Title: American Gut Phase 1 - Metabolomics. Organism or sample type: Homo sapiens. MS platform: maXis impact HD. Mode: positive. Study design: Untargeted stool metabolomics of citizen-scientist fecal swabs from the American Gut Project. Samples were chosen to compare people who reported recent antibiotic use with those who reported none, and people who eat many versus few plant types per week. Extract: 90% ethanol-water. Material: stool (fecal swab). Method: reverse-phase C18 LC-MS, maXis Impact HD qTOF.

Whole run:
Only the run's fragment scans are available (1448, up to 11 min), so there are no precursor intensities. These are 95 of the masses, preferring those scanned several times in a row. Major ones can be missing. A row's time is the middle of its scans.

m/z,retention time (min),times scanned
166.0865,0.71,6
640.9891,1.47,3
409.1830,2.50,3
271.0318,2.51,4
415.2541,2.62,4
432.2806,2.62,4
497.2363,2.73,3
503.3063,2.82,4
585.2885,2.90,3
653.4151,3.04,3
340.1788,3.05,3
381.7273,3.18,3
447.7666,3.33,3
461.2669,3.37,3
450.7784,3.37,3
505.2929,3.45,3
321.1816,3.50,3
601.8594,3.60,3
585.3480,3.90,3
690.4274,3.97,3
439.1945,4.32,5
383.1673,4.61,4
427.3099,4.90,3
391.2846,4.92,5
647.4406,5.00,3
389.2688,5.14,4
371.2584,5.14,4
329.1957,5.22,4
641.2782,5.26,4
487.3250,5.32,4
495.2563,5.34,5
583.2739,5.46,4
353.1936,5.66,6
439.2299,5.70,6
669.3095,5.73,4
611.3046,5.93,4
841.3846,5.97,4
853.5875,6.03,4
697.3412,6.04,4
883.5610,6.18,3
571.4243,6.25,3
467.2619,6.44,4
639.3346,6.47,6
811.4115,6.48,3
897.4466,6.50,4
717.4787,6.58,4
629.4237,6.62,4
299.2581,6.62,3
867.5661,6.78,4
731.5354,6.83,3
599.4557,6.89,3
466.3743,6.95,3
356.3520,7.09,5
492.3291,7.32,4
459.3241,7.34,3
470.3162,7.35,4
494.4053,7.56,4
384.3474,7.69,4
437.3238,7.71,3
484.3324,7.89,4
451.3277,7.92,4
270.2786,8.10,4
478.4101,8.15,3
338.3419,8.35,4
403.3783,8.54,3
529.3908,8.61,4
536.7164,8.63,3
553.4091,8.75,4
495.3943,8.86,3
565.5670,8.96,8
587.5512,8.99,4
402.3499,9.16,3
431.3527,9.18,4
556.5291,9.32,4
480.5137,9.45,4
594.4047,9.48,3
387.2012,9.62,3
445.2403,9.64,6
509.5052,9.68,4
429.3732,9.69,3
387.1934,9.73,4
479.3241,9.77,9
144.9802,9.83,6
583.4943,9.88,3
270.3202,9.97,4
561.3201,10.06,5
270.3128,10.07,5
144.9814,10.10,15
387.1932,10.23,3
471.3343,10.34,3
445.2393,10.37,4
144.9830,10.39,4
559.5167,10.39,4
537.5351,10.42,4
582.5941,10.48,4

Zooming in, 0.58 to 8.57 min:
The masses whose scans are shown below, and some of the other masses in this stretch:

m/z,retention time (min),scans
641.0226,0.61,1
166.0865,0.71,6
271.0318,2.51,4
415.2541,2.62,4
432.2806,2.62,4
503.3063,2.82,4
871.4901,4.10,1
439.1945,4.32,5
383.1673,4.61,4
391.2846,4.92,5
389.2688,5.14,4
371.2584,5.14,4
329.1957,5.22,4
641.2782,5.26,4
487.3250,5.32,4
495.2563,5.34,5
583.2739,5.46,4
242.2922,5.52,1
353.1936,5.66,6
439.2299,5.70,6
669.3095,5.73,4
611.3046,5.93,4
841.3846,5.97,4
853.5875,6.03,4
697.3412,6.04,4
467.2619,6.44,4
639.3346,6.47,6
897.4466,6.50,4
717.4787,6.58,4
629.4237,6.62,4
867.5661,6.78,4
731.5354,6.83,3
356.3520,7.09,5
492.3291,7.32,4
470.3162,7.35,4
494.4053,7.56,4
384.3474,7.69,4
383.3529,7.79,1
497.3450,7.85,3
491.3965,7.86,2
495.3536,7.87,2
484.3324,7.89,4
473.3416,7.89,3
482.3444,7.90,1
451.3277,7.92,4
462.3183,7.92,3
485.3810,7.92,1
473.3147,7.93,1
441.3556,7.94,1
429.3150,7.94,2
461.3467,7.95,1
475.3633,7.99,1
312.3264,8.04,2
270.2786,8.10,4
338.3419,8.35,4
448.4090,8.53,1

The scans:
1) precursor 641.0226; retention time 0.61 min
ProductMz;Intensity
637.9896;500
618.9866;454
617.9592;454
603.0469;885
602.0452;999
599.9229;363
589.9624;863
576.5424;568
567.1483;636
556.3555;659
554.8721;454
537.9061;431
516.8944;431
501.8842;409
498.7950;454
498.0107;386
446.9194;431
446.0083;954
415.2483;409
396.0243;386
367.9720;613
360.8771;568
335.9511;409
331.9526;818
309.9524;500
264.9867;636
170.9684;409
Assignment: Reads as inorganic or metal-containing ion.

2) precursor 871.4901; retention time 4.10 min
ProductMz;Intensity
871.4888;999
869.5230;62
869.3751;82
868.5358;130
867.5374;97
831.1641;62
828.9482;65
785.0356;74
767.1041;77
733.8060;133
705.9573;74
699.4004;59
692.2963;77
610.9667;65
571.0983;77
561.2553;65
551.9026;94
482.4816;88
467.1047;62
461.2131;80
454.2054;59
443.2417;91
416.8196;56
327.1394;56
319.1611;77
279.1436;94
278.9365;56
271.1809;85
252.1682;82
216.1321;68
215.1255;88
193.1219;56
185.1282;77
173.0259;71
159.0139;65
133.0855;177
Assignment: Ion formula probably C39H76NaO19+. Another ion of the same compound would help confirm this.

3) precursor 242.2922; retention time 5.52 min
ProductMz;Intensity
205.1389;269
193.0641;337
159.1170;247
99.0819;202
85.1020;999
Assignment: No confident formula. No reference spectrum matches.

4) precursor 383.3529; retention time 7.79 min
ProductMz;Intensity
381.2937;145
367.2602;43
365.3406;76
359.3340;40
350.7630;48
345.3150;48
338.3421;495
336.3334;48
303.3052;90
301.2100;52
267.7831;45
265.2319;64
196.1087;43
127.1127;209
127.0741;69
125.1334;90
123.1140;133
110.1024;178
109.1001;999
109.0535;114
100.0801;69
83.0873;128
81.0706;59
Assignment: Ion formula C24H47O3+; adduct and structure open. This scan alone may not settle the call.

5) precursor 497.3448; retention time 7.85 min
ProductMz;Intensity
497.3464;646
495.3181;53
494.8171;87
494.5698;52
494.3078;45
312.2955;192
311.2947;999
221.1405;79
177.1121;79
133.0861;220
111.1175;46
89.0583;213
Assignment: Likely formula C26H50O7 ([M+Na]+, ion C26H50NaO7+). Another ion of the same compound would help confirm this.
Peak assignments:
- 497.3464 C26H50NaO7+ precursor
- 311.2947 C20H39O2+ loss of C6H11NaO5
- 111.1175 C8H15+

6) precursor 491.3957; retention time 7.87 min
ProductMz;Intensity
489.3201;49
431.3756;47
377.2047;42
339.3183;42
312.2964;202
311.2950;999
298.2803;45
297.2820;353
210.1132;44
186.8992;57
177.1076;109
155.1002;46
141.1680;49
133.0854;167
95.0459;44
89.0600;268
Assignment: Likely formula C27H54O7 ([M+H]+, ion C27H55O7+). This scan alone may not settle the call.
Peak assignments:
- 311.2950 C20H39O2+ loss of C7H16O5
Candidates for C27H54O7 [M+H]+, with the chance of each:
- CCCCCCCCCCCCCCCCC(=O)OCCOCCOCCOCCOCCO (in silico), p=15%
- none of these, p=85%

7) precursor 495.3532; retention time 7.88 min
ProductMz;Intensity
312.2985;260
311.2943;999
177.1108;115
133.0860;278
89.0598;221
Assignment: Ion formula probably C24H52N2O6P+. This scan alone may not settle the call.
Peak assignments:
- 311.2943 C20H39O2+ loss of C4H13N2O4P

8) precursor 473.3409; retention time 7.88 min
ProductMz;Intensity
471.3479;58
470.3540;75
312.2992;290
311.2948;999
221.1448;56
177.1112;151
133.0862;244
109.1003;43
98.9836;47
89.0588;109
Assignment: [M+Na]+ of C31H46O2; a weak lead is Phylloquinone, CC(=CCC1=C(C)C(=O)c2ccccc2C1=O)CCCC(C)CCCC(C)CCCC(C)C or something close to it. This scan alone may not settle the call.
Peak assignments:
- 311.2948 C20H39O2+ loss of C11H7Na
- 109.1003 C8H13+

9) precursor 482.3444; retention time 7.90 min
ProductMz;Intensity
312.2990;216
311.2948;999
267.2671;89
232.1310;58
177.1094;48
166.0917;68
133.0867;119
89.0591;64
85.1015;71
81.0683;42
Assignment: Small ions: 89.0591 C4H9O2+, 85.1015 C6H13+. No confident formula. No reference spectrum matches.

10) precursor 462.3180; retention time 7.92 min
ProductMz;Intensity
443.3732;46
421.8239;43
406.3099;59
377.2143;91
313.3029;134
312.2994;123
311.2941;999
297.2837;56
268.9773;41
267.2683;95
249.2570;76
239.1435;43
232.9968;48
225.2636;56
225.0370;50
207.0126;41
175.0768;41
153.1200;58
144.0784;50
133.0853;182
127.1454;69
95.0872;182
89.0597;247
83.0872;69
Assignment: Ion formula probably C27H44NO5+. This scan alone may not settle the call.
Peak assignments:
- 311.2941 C20H39O2+ loss of C7H5NO3
- 267.2683 C18H35O+ loss of C9H9NO4
- 249.2570 C18H33+
- 239.1435 C17H19O+
Candidates for C27H40O5 [M+NH4]+, with the chance of each:
- Nummularogenin, CC1CCC2(OC1)OC1CC3C4CCC5CC(O)C(=O)CC5(C)C4CC(=O)C3(C)C1C2C, p=7%
- CC1CCC2(OC1)OC1CC3C4CCC5CC(O)CCC5(C)C4C(=O)C(=O)C3(C)C1C2C, p=6%
- Kammogenin, CC1CCC2(OC1)OC1CC3C4CC=C5CC(O)C(O)CC5(C)C4CC(=O)C3(C)C1C2C, p=5%
- CC1COC2(OC3CC4C5CCC6CC(O)CCC6(C)C5CC(=O)C4(C)C3C2C)C(=O)C1, p=3%
- none of these, p=79%

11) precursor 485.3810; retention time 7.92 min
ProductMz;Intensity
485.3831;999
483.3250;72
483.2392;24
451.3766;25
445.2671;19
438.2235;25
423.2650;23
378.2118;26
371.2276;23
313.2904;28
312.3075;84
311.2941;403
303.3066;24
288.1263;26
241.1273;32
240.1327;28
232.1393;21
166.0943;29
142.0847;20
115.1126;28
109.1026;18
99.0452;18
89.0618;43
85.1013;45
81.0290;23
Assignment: Ion formula probably C28H53O6+. This scan alone may not settle the call.
Peak assignments:
- 485.3831 C28H53O6+ precursor
- 311.2941 C20H39O2+ loss of C8H14O4
- 85.1013 C6H13+

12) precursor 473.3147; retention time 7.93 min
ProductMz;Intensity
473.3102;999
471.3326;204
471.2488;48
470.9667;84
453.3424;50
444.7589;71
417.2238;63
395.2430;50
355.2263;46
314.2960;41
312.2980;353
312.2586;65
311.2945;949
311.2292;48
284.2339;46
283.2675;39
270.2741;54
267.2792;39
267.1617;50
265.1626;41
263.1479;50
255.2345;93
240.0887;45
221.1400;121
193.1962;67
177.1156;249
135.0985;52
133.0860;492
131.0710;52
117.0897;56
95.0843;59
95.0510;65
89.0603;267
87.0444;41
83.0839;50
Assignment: Small ions: 133.0860 C6H13O3+, 131.0710 C6H11O3+, 89.0603 C4H9O2+. No confident formula. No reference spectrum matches.

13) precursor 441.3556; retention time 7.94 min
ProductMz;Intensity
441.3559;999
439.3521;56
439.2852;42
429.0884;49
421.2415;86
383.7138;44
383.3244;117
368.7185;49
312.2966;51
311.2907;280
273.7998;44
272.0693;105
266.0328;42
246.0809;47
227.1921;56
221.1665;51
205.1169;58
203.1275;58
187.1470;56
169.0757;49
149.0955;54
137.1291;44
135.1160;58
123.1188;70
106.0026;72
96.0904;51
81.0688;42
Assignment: Ion formula probably C26H49O5+. This scan alone may not settle the call.

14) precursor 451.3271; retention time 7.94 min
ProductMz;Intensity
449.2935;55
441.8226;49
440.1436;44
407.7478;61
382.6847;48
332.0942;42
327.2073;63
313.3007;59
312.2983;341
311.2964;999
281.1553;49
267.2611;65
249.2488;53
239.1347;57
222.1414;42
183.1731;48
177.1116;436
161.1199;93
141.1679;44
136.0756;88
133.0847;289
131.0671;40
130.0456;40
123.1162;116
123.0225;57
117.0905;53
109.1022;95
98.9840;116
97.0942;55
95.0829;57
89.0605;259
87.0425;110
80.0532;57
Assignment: Small ions: 123.1162 C9H15+, 89.0605 C4H9O2+. No confident formula. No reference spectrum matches.

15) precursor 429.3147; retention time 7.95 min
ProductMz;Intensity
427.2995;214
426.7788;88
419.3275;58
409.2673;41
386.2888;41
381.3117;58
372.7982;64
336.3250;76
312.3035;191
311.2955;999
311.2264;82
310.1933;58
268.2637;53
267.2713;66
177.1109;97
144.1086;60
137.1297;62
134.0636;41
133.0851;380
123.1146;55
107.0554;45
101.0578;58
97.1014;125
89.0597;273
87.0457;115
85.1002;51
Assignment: Small ions: 97.1014 C7H13+, 89.0597 C4H9O2+, 85.1002 C6H13+. No confident formula. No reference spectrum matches.

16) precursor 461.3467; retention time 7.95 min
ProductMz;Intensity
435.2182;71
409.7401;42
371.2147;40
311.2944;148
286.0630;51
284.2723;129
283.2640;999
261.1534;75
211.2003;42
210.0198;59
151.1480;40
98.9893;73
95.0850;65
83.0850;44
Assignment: Ion formula probably C25H49O7+. This scan alone may not settle the call.
Peak assignments:
- 311.2944 C20H39O2+ loss of C5H10O5
- 283.2640 C18H35O2+ loss of C7H14O5
- 151.1480 C11H19+
- 95.0850 C7H11+
- 83.0850 C6H11+
Candidates for C25H48O7 [M+H]+, with the chance of each:
- CCCCCCCCCCCCCCCC(=O)OCCOCCOCCOCC(=O)OC, p=5%
- CCCCCCCCCCCCCCCC(=O)OCCOCCOCCOCCC(=O)O, p=5%
- none of these, p=90%

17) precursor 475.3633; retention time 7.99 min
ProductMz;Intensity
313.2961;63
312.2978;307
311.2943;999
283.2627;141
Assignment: Ion formula probably C26H51O7+. This scan alone may not settle the call.
Peak assignments:
- 311.2943 C20H39O2+ loss of C6H12O5
- 283.2627 C18H35O2+ loss of C8H16O5

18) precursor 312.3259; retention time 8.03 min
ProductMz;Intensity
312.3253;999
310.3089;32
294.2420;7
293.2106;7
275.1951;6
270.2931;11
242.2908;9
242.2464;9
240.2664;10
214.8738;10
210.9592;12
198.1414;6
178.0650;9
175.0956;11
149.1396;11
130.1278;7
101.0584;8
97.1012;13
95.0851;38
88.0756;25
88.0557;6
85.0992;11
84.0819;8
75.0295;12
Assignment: Likely formula C20H41NO ([M+H]+, ion C20H42NO+).

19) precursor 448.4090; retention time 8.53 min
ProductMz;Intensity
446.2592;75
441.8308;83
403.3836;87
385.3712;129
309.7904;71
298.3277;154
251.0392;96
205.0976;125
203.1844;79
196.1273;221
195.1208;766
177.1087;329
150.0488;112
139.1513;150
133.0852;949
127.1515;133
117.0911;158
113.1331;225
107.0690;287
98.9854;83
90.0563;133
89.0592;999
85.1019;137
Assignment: Ion formula probably C26H55O5+. The selected precursor is its M+1 isotope peak.

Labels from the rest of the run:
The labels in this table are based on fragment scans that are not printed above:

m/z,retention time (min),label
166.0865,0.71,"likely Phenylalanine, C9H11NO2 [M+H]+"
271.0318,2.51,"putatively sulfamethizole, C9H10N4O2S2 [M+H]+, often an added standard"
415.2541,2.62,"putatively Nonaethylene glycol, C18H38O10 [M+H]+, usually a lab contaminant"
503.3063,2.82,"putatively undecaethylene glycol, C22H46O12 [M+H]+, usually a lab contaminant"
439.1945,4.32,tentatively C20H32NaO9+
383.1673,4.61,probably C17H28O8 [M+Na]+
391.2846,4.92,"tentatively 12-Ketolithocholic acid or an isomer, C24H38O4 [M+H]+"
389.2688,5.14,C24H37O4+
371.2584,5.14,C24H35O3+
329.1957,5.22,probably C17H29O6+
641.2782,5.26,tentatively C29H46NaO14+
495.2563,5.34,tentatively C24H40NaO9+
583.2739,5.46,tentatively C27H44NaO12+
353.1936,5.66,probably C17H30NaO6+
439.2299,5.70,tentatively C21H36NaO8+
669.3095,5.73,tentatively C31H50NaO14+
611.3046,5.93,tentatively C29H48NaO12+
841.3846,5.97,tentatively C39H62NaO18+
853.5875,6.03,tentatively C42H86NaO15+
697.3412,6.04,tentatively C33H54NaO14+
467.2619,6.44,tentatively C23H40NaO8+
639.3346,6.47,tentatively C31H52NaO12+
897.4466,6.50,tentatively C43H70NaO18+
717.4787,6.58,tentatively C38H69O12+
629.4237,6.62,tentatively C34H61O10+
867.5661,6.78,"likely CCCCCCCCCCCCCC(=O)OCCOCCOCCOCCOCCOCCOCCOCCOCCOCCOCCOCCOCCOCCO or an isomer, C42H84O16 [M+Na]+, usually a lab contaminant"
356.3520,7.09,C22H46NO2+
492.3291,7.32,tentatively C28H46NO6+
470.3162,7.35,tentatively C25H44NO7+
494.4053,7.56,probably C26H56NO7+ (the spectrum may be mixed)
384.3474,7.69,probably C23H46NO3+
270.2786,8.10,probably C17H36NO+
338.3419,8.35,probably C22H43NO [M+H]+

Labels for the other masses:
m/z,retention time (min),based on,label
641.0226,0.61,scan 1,probably an inorganic or metal-containing ion
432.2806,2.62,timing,"probably [M+NH4]+ of the molecule that gives 415.2541 (putatively Nonaethylene glycol), usually a lab contaminant"
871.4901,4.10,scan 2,tentatively C39H76NaO19+
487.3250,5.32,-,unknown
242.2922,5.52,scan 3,unknown
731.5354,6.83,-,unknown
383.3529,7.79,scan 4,probably C24H47O3+
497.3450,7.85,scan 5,probably C26H50O7 [M+Na]+
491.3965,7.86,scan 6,probably C27H54O7 [M+H]+
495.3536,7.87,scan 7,tentatively C24H52N2O6P+
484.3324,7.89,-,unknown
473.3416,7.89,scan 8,"tentatively Phylloquinone or an isomer, C31H46O2 [M+Na]+"
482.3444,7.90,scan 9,unknown
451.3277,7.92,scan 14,unknown
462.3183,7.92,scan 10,tentatively C27H44NO5+
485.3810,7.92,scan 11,tentatively C28H53O6+
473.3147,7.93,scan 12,unknown
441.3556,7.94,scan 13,tentatively C26H49O5+
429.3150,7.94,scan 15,unknown
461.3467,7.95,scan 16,tentatively C25H49O7+
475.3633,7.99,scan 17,tentatively C26H51O7+
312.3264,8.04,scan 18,probably C20H41NO [M+H]+
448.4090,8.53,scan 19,perhaps an isotope peak of C26H55O5+

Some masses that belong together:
- At 2.62 min, 2 masses probably come from one molecule, putatively Nonaethylene glycol (C18H38O10), usually a lab contaminant: 415.2541 [M+H]+ and 432.2806 [M+NH4]+.